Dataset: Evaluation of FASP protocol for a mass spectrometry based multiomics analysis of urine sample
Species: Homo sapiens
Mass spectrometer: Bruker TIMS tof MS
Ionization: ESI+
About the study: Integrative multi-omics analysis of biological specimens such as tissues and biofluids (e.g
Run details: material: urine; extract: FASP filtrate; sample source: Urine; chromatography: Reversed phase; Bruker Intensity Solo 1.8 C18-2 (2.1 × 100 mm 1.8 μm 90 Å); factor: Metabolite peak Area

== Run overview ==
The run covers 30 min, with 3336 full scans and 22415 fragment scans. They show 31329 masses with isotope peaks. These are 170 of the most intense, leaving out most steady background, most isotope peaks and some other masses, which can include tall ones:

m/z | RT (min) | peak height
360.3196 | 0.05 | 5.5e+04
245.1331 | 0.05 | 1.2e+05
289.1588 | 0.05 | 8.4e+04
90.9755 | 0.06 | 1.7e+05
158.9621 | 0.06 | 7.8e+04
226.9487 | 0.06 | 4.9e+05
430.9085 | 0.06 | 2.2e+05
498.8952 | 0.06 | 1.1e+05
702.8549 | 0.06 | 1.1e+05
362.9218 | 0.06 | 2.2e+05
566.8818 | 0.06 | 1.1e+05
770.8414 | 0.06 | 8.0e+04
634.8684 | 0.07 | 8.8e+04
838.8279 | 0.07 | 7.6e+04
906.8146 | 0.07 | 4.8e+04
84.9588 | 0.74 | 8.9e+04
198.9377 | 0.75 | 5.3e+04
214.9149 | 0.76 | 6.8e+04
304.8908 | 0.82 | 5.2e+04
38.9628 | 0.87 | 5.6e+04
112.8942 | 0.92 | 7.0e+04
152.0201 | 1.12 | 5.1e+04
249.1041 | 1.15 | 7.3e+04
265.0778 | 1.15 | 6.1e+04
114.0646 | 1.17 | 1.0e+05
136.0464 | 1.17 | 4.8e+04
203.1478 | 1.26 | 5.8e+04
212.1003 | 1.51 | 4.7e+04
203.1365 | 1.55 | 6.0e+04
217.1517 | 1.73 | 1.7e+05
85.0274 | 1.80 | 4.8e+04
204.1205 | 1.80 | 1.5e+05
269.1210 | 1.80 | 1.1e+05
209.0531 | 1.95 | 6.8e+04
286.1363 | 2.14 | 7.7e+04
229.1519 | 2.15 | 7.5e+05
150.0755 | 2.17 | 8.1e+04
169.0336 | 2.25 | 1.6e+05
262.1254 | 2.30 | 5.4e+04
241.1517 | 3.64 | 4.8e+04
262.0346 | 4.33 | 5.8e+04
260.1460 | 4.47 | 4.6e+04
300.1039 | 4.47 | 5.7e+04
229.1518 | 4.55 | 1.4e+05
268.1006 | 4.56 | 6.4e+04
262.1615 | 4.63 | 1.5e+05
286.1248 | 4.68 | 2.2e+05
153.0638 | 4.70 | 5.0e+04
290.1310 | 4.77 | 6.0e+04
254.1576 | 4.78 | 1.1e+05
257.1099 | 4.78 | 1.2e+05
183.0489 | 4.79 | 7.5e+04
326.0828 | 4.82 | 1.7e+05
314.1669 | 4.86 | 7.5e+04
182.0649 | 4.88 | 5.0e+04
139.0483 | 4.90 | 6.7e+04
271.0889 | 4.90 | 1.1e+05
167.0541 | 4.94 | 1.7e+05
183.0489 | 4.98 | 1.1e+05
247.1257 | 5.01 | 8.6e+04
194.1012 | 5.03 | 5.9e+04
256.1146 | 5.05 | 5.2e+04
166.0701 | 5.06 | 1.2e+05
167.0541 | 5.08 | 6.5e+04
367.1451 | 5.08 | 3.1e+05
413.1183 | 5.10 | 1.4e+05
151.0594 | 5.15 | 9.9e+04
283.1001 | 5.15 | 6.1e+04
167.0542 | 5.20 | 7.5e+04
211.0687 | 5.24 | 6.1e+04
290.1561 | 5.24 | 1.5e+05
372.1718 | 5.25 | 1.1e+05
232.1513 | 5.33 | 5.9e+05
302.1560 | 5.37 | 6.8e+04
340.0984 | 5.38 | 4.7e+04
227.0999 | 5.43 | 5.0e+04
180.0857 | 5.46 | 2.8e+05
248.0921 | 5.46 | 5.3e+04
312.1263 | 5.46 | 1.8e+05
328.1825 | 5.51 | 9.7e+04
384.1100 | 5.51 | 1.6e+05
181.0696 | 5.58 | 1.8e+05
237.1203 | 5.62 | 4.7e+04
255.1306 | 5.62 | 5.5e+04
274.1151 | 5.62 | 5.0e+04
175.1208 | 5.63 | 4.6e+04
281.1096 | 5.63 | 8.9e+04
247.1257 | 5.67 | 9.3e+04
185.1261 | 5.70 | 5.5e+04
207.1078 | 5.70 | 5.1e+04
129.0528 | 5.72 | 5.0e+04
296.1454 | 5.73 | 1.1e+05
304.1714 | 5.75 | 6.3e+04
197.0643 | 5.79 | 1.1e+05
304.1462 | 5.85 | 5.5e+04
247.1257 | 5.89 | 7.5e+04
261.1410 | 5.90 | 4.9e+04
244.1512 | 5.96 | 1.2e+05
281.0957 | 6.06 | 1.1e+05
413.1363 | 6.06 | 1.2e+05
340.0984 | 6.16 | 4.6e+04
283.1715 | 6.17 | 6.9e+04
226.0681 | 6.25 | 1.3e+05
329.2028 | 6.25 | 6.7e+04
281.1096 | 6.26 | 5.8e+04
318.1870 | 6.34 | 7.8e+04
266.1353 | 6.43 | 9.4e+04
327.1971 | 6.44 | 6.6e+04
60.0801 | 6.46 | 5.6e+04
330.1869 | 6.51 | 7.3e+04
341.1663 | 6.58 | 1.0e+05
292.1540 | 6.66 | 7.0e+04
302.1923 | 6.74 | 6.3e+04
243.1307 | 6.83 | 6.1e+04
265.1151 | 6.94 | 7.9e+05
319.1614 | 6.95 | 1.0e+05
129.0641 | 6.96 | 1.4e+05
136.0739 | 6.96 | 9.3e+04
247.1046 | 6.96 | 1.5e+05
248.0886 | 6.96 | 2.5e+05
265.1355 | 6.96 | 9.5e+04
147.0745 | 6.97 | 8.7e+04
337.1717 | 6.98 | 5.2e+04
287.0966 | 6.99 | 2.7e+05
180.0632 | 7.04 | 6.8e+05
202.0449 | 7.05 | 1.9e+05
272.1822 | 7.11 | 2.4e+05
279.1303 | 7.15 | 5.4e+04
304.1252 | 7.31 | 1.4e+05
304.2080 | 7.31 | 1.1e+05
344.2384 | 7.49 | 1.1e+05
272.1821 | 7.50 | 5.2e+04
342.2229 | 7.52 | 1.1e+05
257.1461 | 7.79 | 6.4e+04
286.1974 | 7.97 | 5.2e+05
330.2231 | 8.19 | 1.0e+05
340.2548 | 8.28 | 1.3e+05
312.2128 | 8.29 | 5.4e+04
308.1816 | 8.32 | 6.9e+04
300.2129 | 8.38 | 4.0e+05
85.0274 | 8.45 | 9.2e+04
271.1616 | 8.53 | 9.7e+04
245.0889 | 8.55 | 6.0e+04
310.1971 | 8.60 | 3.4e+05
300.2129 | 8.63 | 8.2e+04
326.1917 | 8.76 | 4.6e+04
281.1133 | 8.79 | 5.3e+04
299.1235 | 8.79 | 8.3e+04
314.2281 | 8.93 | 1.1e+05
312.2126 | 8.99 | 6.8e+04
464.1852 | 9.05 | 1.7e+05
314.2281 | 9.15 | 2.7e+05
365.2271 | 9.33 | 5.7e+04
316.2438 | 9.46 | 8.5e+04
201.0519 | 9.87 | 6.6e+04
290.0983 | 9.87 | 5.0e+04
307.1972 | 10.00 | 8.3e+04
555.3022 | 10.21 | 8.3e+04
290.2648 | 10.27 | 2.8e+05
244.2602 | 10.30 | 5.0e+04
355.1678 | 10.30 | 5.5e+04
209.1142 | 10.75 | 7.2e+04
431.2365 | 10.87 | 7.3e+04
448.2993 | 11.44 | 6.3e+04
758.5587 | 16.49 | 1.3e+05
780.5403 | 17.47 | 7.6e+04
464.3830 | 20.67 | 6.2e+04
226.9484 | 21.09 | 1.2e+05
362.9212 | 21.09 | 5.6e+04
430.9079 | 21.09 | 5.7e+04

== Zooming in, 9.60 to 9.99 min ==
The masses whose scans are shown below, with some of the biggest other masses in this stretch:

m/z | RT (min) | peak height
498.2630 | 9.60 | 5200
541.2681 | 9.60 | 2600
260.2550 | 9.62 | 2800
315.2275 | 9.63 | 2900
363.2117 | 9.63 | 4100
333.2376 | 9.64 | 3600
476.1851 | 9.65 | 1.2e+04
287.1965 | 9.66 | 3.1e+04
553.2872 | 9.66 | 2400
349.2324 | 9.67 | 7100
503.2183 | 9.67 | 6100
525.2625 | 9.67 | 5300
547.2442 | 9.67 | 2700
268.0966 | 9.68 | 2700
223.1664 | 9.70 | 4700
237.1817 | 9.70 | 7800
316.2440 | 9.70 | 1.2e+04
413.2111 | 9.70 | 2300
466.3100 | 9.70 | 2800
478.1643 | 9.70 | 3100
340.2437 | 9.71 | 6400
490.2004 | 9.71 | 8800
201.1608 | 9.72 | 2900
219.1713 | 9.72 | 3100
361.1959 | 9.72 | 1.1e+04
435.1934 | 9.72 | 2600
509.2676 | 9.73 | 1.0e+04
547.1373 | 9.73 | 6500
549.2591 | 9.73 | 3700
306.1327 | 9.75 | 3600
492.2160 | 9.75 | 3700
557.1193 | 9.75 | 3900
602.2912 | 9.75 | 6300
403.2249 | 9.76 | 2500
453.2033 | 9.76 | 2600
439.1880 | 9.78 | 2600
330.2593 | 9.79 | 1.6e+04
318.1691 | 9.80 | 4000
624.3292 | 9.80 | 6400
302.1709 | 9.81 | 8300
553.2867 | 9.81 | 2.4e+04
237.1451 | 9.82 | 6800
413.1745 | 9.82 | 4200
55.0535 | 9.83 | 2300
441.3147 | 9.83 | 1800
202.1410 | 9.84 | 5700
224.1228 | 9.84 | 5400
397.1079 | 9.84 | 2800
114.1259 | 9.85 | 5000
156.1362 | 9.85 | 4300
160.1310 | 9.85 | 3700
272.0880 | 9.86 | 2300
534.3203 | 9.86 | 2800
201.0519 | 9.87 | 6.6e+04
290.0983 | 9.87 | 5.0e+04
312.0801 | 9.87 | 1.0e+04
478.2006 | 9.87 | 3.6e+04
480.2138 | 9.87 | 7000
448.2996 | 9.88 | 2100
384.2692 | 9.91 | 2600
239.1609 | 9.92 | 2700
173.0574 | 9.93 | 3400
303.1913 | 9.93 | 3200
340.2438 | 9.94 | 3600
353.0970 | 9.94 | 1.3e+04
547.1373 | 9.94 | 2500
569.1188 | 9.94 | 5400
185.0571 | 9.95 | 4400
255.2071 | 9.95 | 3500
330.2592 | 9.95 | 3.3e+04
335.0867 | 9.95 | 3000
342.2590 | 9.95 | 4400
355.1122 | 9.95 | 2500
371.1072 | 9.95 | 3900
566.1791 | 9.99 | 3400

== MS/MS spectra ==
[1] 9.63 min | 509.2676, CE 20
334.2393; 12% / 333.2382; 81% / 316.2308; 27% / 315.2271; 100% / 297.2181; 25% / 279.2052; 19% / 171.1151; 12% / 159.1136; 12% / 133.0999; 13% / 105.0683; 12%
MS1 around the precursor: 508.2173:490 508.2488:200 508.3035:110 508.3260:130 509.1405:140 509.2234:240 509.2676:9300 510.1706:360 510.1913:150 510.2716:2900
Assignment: Ion formula C27H41O9+; adduct and structure open. A better scan would help confirm this.
Peaks:
- m/z 105.0683 C8H9+
- m/z 133.0999 C10H13+
- m/z 171.1151 C13H15+
- m/z 297.2181 C21H29O+
- m/z 315.2271 C21H31O2+
- m/z 333.2382 C21H33O3+

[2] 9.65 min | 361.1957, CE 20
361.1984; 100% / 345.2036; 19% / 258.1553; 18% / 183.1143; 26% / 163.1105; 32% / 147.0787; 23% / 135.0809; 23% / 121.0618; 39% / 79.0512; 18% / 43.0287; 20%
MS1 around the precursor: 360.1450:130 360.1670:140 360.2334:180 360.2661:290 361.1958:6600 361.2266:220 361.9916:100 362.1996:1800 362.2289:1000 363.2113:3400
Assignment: Ion formula C21H29O5+; adduct and structure open. A better scan would help confirm this.

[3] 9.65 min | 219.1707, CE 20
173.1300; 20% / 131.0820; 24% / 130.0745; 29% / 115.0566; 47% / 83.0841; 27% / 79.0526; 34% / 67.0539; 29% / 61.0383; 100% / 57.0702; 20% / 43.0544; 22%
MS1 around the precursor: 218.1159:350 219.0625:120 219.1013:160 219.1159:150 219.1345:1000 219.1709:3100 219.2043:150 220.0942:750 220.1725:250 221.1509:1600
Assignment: Ion formula C15H23O+; adduct and structure open. A better scan would help confirm this. Some main peaks are unassigned, so the spectrum may be mixed.

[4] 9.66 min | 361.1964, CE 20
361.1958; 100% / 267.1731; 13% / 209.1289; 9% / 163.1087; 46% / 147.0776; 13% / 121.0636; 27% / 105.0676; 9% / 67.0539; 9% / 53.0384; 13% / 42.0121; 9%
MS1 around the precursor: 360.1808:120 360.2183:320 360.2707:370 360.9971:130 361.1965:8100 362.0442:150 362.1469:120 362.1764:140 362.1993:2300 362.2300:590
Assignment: Ion formula C21H29O5+; adduct and structure open. A better scan would help confirm this.
Candidates for C21H28O5 [M+H]+, with the chance of each:
- 0.21 Cortisone, CC12CCC(=O)C=C1CCC1C2C(=O)CC2(C)C1CCC2(O)C(=O)CO
- 0.79 other
Peaks:
- m/z 53.0384 C4H5+
- m/z 67.0539 C5H7+
- m/z 105.0676 C8H9+
- m/z 121.0636 C8H9O+
- m/z 209.1289 C16H17+
- m/z 267.1731 C19H23O+ (loss of C2H6O4)
- m/z 361.1958 C21H29O5+ precursor

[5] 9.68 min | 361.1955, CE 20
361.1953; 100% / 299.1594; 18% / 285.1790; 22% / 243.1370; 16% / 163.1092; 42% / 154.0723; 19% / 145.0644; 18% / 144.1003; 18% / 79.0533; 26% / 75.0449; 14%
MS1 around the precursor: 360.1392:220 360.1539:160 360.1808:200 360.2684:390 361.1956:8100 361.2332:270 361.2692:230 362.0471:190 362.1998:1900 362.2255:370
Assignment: Ion formula C21H29O5+; adduct and structure open. A better scan would help confirm this.
Candidates for C21H28O5 [M+H]+, with the chance of each:
- 0.05 Cortisone, CC12CCC(=O)C=C1CCC1C2C(=O)CC2(C)C1CCC2(O)C(=O)CO
- 0.04 Aldosterone, CC12CCC(=O)C=C1CCC1C2C(O)CC2(C=O)C(C(=O)CO)CCC12
- 0.03 aldosterone hemiacetal, CC12CCC(=O)C=C1CCC1C2C2CC3(C(O)O2)C(C(=O)CO)CCC13
- 0.03 20beta-dihydroprednisone, CC12C=CC(=O)C=C1CCC1C2C(=O)CC2(C)C1CCC2(O)C(O)CO
- 0.85 other
Peaks:
- m/z 75.0449 C3H7O2+
- m/z 79.0533 C6H7+
- m/z 145.0644 C10H9O+
- m/z 163.1092 C11H15O+
- m/z 243.1370 C16H19O2+
- m/z 299.1594 C19H23O3+ (loss of C2H6O2)
- m/z 361.1953 C21H29O5+ precursor

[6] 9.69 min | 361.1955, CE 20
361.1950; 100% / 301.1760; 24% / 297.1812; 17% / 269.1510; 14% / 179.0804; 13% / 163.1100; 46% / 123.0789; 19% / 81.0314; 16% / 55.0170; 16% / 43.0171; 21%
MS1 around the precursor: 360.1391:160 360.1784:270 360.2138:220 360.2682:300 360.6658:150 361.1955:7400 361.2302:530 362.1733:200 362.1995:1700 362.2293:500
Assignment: Ion formula C21H29O5+; adduct and structure open. A better scan would help confirm this.
Candidates for C21H28O5 [M+H]+, with the chance of each:
- 0.19 Cortisone, CC12CCC(=O)C=C1CCC1C2C(=O)CC2(C)C1CCC2(O)C(=O)CO
- 0.81 other
Peaks:
- m/z 43.0171 C2H3O+
- m/z 55.0170 C3H3O+
- m/z 81.0314 C5H5O+
- m/z 123.0789 C8H11O+
- m/z 163.1100 C11H15O+
- m/z 269.1510 C18H21O2+ (loss of C3H8O3)
- m/z 297.1812 C20H25O2+ (loss of CH2O2 + H2O)
- m/z 301.1760 C19H25O3+ (loss of C2H4O2)
- m/z 361.1950 C21H29O5+ precursor

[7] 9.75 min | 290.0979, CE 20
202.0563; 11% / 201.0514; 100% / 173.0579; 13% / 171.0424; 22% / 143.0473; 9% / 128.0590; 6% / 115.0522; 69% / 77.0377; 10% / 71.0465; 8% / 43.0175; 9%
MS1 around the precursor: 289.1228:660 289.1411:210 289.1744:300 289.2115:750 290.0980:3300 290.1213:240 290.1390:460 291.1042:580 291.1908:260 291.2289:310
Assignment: Ion formula C15H16NO5+; adduct and structure open. Class: Carboxylic acids and derivatives.
Peaks:
- m/z 43.0175 C2H3O+
- m/z 77.0377 C6H5+
- m/z 115.0522 C9H7+
- m/z 143.0473 C10H7O+
- m/z 171.0424 C11H7O2+
- m/z 173.0579 C11H9O2+
- m/z 201.0514 C12H9O3+ (loss of C3H7NO2)

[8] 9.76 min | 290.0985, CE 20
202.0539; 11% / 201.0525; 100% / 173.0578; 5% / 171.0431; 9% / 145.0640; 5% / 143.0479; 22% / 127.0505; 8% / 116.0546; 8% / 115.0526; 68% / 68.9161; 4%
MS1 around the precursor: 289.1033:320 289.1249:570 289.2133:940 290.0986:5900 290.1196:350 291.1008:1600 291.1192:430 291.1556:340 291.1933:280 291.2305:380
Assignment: Ion formula C15H16NO5+; adduct and structure open. Class: Carboxylic acids and derivatives.
Peaks:
- m/z 115.0526 C9H7+
- m/z 143.0479 C10H7O+
- m/z 145.0640 C10H9O+
- m/z 171.0431 C11H7O2+
- m/z 173.0578 C11H9O2+
- m/z 201.0525 C12H9O3+ (loss of C3H7NO2)

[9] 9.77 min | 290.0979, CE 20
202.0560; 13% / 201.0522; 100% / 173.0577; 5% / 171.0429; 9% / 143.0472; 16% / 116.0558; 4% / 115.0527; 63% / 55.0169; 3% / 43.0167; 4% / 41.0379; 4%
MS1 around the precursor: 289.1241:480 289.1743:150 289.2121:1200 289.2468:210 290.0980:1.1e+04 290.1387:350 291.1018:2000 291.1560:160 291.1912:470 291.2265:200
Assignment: Ion formula C15H16NO5+; adduct and structure open. Class: Carboxylic acids and derivatives.
Peaks:
- m/z 43.0167 C2H3O+
- m/z 115.0527 C9H7+
- m/z 143.0472 C10H7O+
- m/z 171.0429 C11H7O2+
- m/z 173.0577 C11H9O2+
- m/z 201.0522 C12H9O3+ (loss of C3H7NO2)

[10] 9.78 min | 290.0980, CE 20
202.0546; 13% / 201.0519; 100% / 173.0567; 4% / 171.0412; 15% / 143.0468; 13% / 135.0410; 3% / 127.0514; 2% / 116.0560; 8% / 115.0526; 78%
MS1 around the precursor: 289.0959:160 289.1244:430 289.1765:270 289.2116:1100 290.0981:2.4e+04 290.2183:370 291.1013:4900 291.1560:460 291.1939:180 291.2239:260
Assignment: Ion formula C15H16NO5+; adduct and structure open. Class: Carboxylic acids and derivatives.
Peaks:
- m/z 115.0526 C9H7+
- m/z 143.0468 C10H7O+
- m/z 171.0412 C11H7O2+
- m/z 201.0519 C12H9O3+ (loss of C3H7NO2)

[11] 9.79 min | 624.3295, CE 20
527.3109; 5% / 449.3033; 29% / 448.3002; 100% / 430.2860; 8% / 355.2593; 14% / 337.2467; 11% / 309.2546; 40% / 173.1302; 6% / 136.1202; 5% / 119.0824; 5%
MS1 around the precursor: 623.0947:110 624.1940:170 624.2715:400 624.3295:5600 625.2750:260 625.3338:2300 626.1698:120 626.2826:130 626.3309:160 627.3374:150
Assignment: Ion C32H50NO11+, likely [M+H]+ of C32H49NO11; structure open. Class: Steroids and steroid derivatives. A better scan would help confirm this.
Candidates for C32H49NO11 [M+H]+, with the chance of each:
- 0.10 CC(CCC(=O)NCC(=O)O)C1CCC2C3CCC4CC(OC(=O)C(O)C(O)C(O)C(O)C=O)CCC4(C)C3CC(=O)C12C (in silico)
- 0.03 CC(CCC(=O)NCC(=O)O)C1CCC2C3CCC4CC(OC5OC(C(=O)O)C(O)C(O)C5O)CCC4(C)C3CC(=O)C12C (in silico)
- 0.87 other
Peaks:
- m/z 173.1302 C13H17+
- m/z 309.2546 C23H33+
- m/z 355.2593 C24H35O2+
- m/z 448.3002 C26H42NO5+

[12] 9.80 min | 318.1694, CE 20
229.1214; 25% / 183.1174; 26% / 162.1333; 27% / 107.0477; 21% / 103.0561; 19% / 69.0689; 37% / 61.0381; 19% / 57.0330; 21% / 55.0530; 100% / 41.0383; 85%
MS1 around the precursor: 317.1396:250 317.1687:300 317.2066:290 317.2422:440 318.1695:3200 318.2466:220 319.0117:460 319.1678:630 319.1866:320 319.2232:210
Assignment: Tentative composition C18H24NO4+. A better scan would help confirm this.
Peaks:
- m/z 41.0383 C3H5+
- m/z 55.0530 C4H7+
- m/z 57.0330 C3H5O+
- m/z 69.0689 C5H9+
- m/z 107.0477 C7H7O+
- m/z 183.1174 C14H15+
- m/z 229.1214 C15H17O2+ (loss of C3H7NO2)

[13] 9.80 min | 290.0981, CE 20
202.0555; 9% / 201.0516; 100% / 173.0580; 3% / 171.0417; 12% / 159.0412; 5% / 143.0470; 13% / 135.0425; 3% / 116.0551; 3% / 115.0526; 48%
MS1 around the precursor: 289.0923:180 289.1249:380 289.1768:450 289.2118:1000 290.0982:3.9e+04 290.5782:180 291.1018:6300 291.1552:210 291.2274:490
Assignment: Ion formula C15H16NO5+; adduct and structure open.
Peaks:
- m/z 115.0526 C9H7+
- m/z 143.0470 C10H7O+
- m/z 171.0417 C11H7O2+
- m/z 201.0516 C12H9O3+ (loss of C3H7NO2)

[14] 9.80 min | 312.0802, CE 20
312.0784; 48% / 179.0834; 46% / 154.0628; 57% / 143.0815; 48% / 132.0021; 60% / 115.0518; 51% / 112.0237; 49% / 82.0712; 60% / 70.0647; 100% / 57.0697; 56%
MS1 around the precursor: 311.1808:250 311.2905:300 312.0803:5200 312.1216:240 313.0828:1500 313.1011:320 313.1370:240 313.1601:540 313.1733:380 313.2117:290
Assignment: Ion C15H15NNaO5+, likely [M+Na]+ of C15H15NO5; structure open. Class: Carboxylic acids and derivatives. Another ion of the same compound would help confirm this.
Peaks:
- m/z 57.0697 C4H9+
- m/z 70.0647 C4H8N+
- m/z 112.0237 CH6NO5+

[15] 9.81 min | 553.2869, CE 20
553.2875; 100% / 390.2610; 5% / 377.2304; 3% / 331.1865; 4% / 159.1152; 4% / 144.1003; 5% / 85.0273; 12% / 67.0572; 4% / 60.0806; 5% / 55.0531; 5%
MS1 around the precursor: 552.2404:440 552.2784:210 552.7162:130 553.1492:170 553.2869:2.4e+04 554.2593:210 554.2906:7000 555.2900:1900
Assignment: Low-mass fragments fit 60.0806 C3H10N+, 55.0531 C4H7+. Formula: undetermined. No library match.

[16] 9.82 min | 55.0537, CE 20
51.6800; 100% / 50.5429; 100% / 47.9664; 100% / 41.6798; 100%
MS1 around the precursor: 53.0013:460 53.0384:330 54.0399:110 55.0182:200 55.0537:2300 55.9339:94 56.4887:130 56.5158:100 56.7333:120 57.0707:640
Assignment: Tentative composition C4H7+. Possibly formed in the source. Some main peaks are unassigned, so the spectrum may be mixed.

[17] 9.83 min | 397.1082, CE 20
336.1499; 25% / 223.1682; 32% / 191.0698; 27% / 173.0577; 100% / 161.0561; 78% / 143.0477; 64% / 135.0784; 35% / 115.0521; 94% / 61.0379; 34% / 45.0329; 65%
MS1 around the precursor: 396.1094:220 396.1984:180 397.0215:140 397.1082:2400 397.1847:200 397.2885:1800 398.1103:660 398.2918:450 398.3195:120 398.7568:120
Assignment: Low-mass fragments fit 45.0329 C2H5O+. Formula: undetermined. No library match. The spectrum may be mixed.

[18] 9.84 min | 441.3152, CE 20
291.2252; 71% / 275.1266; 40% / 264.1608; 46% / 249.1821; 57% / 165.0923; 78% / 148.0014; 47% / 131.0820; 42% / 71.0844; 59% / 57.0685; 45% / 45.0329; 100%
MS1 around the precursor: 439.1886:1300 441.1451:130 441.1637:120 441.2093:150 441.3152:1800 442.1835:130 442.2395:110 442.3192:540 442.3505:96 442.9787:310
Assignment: Low-mass fragments fit 71.0844 C5H11+, 57.0685 C4H9+, 45.0329 C2H5O+. Formula: undetermined. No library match.

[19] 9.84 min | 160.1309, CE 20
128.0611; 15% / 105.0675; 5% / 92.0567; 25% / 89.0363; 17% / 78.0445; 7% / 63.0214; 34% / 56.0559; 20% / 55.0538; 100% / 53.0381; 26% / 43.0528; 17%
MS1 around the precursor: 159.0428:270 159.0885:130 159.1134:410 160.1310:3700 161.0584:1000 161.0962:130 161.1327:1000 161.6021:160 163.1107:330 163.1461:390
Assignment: Low-mass fragments fit 55.0538 C4H7+, 43.0528 C3H7+. Formula: undetermined. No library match.

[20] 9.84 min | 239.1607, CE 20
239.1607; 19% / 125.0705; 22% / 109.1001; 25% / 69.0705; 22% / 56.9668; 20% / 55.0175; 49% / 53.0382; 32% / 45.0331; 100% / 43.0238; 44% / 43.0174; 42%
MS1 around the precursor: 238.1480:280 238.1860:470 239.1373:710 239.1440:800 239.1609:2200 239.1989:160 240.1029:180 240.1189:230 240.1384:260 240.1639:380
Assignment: Tentative composition C14H23O3+. A better scan would help confirm this.
Peaks:
- m/z 43.0174 C2H3O+
- m/z 45.0331 C2H5O+
- m/z 53.0382 C4H5+
- m/z 55.0175 C3H3O+
- m/z 69.0705 C5H9+
- m/z 109.1001 C8H13+
- m/z 239.1607 C14H23O3+ precursor

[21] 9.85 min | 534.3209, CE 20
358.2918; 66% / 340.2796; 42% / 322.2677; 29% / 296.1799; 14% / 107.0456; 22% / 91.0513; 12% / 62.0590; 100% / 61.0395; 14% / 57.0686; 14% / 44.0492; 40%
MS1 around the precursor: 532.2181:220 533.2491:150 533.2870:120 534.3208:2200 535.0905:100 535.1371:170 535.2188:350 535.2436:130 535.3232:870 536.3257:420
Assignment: Mass differences fit C6H8O6 to 358.2918. Low-mass fragments fit 62.0590 C2H8NO+, 57.0686 C4H9+, 44.0492 C2H6N+. Formula: undetermined. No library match.

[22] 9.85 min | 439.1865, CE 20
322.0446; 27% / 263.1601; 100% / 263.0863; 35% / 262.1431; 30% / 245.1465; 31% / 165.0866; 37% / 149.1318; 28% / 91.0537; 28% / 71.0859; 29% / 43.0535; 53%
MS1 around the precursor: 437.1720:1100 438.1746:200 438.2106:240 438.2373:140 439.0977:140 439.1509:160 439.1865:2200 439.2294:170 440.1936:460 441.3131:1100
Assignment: Low-mass fragments fit 71.0859 C5H11+, 43.0535 C3H7+. Formula: undetermined. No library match.

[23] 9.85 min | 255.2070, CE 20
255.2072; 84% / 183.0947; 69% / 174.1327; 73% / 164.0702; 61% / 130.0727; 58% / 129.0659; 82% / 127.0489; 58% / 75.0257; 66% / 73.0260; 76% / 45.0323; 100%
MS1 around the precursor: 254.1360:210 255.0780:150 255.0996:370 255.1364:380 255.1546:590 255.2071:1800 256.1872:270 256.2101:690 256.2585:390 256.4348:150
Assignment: Tentative composition C19H27+. Possibly formed in the source. Some main peaks are unassigned, so the spectrum may be mixed. The spectrum may be mixed.

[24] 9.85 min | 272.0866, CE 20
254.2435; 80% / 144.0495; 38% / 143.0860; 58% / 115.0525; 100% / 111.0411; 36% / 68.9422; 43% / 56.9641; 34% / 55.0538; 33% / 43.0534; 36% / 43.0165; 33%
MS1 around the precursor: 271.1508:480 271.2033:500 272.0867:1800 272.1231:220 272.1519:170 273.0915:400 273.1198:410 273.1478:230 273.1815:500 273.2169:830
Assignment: Tentative composition C15H14NO4+. Another ion of the same compound would help confirm this.

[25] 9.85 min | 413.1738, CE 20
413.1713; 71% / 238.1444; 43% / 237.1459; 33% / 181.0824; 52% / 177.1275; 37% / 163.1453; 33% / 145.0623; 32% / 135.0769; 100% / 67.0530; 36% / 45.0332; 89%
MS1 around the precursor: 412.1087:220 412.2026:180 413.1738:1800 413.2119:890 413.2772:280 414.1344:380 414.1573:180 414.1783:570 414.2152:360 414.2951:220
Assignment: Mass differences fit C6H8O6 to 237.1459. Low-mass fragments fit 45.0332 C2H5O+. Formula: undetermined. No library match. The spectrum may be mixed.

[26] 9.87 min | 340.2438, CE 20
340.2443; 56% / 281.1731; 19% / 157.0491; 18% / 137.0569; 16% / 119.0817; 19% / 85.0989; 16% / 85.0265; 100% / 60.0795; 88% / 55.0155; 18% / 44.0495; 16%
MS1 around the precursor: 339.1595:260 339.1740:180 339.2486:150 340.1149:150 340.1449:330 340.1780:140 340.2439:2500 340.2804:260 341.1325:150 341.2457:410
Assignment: A weak lead: CAR 12:2, C19H33NO4, [M+H]+. A better scan would help confirm this.
Peaks:
- m/z 44.0495 C2H6N+
- m/z 60.0795 C3H10N+
- m/z 85.0265 C4H5O2+
- m/z 85.0989 C6H13+
- m/z 157.0491 C7H9O4+
- m/z 281.1731 C16H25O4+ (loss of C3H9N)
- m/z 340.2443 C19H34NO4+ precursor

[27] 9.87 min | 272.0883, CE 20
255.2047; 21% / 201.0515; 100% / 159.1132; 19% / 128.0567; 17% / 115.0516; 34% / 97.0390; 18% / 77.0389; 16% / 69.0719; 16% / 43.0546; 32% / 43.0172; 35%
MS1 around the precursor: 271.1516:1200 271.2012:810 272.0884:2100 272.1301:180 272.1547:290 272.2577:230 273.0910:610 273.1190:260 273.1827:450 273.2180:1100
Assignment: Tentative composition C15H14NO4+. Another ion of the same compound would help confirm this. Some main peaks are unassigned, so the spectrum may be mixed.

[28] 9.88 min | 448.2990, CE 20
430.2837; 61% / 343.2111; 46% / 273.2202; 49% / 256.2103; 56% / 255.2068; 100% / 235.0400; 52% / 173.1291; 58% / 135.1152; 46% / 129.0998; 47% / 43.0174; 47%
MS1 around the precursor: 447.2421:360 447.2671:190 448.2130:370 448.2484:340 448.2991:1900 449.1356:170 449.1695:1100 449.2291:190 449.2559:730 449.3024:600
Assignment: Tentative composition C26H42NO5+. A better scan would help confirm this.
Peaks:
- m/z 43.0174 C2H3O+
- m/z 135.1152 C10H15+
- m/z 255.2068 C19H27+
- m/z 273.2202 C19H29O+

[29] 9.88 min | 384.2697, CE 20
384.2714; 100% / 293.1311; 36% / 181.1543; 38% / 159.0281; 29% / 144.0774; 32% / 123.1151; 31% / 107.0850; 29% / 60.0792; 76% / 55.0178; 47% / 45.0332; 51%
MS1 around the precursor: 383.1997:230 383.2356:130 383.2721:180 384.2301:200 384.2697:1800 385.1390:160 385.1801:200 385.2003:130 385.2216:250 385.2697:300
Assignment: Low-mass fragments fit 60.0792 C3H10N+, 55.0178 C3H3O+, 45.0332 C2H5O+. Formula: undetermined. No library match.

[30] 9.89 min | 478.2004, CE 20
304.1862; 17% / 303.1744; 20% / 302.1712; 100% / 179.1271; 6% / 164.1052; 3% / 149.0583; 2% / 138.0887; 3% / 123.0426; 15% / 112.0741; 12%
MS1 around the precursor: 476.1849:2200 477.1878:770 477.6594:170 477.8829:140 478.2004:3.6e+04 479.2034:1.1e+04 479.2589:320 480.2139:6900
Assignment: Tentative composition C24H32NO9+.
Peaks:
- m/z 112.0741 C6H10NO+
- m/z 123.0426 C7H7O2+
- m/z 179.1271 C8H19O4+

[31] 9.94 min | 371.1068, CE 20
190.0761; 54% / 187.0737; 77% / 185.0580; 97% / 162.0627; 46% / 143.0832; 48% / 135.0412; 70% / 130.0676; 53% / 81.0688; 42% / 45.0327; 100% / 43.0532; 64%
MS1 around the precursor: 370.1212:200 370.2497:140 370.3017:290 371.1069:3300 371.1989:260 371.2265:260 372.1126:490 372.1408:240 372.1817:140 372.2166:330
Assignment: Low-mass fragments fit 45.0327 C2H5O+, 43.0532 C3H7+. Ranked ion formulas (unconfirmed): C15H19N2O9+ 0.48. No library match.

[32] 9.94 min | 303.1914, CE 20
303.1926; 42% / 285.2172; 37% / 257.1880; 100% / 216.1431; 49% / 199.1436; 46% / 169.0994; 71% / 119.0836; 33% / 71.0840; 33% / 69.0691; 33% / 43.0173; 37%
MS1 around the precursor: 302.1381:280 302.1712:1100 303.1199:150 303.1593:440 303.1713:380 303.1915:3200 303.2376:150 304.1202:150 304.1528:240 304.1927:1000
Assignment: Mass differences fit CH2O2 to 257.1880. Low-mass fragments fit 71.0840 C5H11+, 69.0691 C5H9+, 43.0173 C2H3O+. Formula: undetermined. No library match.

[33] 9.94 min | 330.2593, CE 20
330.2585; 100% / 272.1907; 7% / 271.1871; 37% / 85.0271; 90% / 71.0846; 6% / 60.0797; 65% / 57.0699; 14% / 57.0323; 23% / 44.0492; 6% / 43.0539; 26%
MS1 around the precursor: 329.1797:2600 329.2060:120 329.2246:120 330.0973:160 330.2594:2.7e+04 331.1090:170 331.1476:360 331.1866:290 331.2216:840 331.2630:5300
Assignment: Likely the lipid CAR 11:0 (C18H35NO4, [M+H]+).
Peaks:
- m/z 43.0539 C3H7+
- m/z 44.0492 C2H6N+
- m/z 57.0323 C3H5O+
- m/z 57.0699 C4H9+
- m/z 60.0797 C3H10N+
- m/z 71.0846 C5H11+
- m/z 85.0271 C4H5O2+
- m/z 271.1871 C15H27O4+ (loss of C3H9N)
- m/z 330.2585 C18H36NO4+ precursor

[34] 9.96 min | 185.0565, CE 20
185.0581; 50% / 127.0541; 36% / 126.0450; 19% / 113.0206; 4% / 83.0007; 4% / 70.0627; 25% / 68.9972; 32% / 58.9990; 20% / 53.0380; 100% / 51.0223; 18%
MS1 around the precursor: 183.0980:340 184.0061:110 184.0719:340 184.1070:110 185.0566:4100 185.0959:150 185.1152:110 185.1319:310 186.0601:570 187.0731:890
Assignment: Tentative composition C12H9O2+. A better scan would help confirm this.
Candidates for C12H8O2 [M+H]+, with the chance of each:
- 0.14 3-prop-1-ynylisochromen-1-one, CC#Cc1cc2ccccc2c(=O)o1
- 0.07 O=C1C=CC(=C2C=CC(=O)C=C2)C=C1
- 0.04 O=C=C1CC(=C=O)c2ccccc2C1
- 0.04 6-(2-hydroxyphenyl)cyclohexa-1,2,3,5-tetraen-1-ol, OC1=C=C=CC=C1c1ccccc1O
- 0.71 other
Peaks:
- m/z 51.0223 C4H3+
- m/z 53.0380 C4H5+
- m/z 68.9972 C3HO2+
- m/z 127.0541 C10H7+ (loss of C2H2O2)
- m/z 185.0581 C12H9O2+ precursor

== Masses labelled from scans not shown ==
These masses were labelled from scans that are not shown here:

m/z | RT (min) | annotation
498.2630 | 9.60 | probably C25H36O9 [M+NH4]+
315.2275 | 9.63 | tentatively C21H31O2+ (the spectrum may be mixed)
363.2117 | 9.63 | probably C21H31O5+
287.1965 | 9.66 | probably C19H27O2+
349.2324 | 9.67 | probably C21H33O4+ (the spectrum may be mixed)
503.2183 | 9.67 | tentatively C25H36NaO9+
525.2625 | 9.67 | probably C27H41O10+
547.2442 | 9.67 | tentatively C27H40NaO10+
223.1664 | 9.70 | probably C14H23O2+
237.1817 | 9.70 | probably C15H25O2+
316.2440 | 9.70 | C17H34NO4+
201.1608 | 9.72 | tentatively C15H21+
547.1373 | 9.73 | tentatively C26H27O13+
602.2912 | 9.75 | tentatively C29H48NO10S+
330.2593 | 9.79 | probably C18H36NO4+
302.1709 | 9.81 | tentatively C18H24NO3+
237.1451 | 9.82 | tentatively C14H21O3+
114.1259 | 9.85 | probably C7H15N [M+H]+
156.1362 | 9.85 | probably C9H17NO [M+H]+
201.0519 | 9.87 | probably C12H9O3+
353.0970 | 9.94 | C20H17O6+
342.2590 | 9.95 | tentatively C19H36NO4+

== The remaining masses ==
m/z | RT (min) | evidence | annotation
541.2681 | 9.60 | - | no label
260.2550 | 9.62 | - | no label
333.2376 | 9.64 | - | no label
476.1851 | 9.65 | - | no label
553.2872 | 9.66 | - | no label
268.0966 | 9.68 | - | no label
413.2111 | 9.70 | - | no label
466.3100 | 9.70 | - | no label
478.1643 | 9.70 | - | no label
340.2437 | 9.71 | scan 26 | tentatively CAR 12:2, C19H33NO4 [M+H]+
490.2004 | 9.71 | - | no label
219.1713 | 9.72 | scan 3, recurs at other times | probably C15H23O+ (the spectrum may be mixed) (perhaps background, or a peak's tail)
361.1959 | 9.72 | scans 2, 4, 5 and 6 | probably C21H29O5+
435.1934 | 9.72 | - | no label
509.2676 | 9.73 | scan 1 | probably C27H41O9+
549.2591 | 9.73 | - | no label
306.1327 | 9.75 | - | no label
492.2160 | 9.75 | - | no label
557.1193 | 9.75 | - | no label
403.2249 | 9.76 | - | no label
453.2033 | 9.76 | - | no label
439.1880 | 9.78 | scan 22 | no label
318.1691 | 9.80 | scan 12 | tentatively C18H24NO4+
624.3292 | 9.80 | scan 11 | probably C32H49NO11 [M+H]+
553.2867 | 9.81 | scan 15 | no label
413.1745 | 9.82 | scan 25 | no label
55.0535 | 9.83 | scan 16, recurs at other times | tentatively C4H7+ (the spectrum may be mixed) (perhaps background, or a peak's tail)
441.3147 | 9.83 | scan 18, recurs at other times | no label (perhaps background, or a peak's tail)
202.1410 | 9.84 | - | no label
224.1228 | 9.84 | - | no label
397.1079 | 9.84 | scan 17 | no label
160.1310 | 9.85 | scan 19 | no label
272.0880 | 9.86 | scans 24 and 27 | tentatively C15H14NO4+
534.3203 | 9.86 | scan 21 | no label
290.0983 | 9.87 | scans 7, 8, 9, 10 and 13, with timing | probably [M+H]+ of the molecule that gives 312.0801 (C15H15NO5)
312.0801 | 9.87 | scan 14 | probably C15H15NO5 [M+Na]+
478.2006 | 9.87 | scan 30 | tentatively C24H32NO9+
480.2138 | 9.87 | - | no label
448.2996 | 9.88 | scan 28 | tentatively C26H42NO5+
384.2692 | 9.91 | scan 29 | no label
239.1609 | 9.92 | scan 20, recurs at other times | tentatively C14H23O3+ (perhaps background, or a peak's tail)
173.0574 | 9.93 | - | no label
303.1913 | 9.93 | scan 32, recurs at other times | no label (perhaps background, or a peak's tail)
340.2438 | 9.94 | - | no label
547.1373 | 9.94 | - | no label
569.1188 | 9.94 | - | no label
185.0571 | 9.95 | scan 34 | tentatively C12H9O2+
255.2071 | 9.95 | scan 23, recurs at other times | tentatively C19H27+ (the spectrum may be mixed) (perhaps background, or a peak's tail)
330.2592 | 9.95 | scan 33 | likely CAR 11:0, C18H35NO4 [M+H]+
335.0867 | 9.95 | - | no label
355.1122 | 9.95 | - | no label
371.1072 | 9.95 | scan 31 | no label
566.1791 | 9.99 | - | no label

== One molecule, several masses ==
- At 9.87 min, 2 masses probably come from one molecule, C15H15NO5: 312.0801 [M+Na]+ and 290.0983 [M+H]+.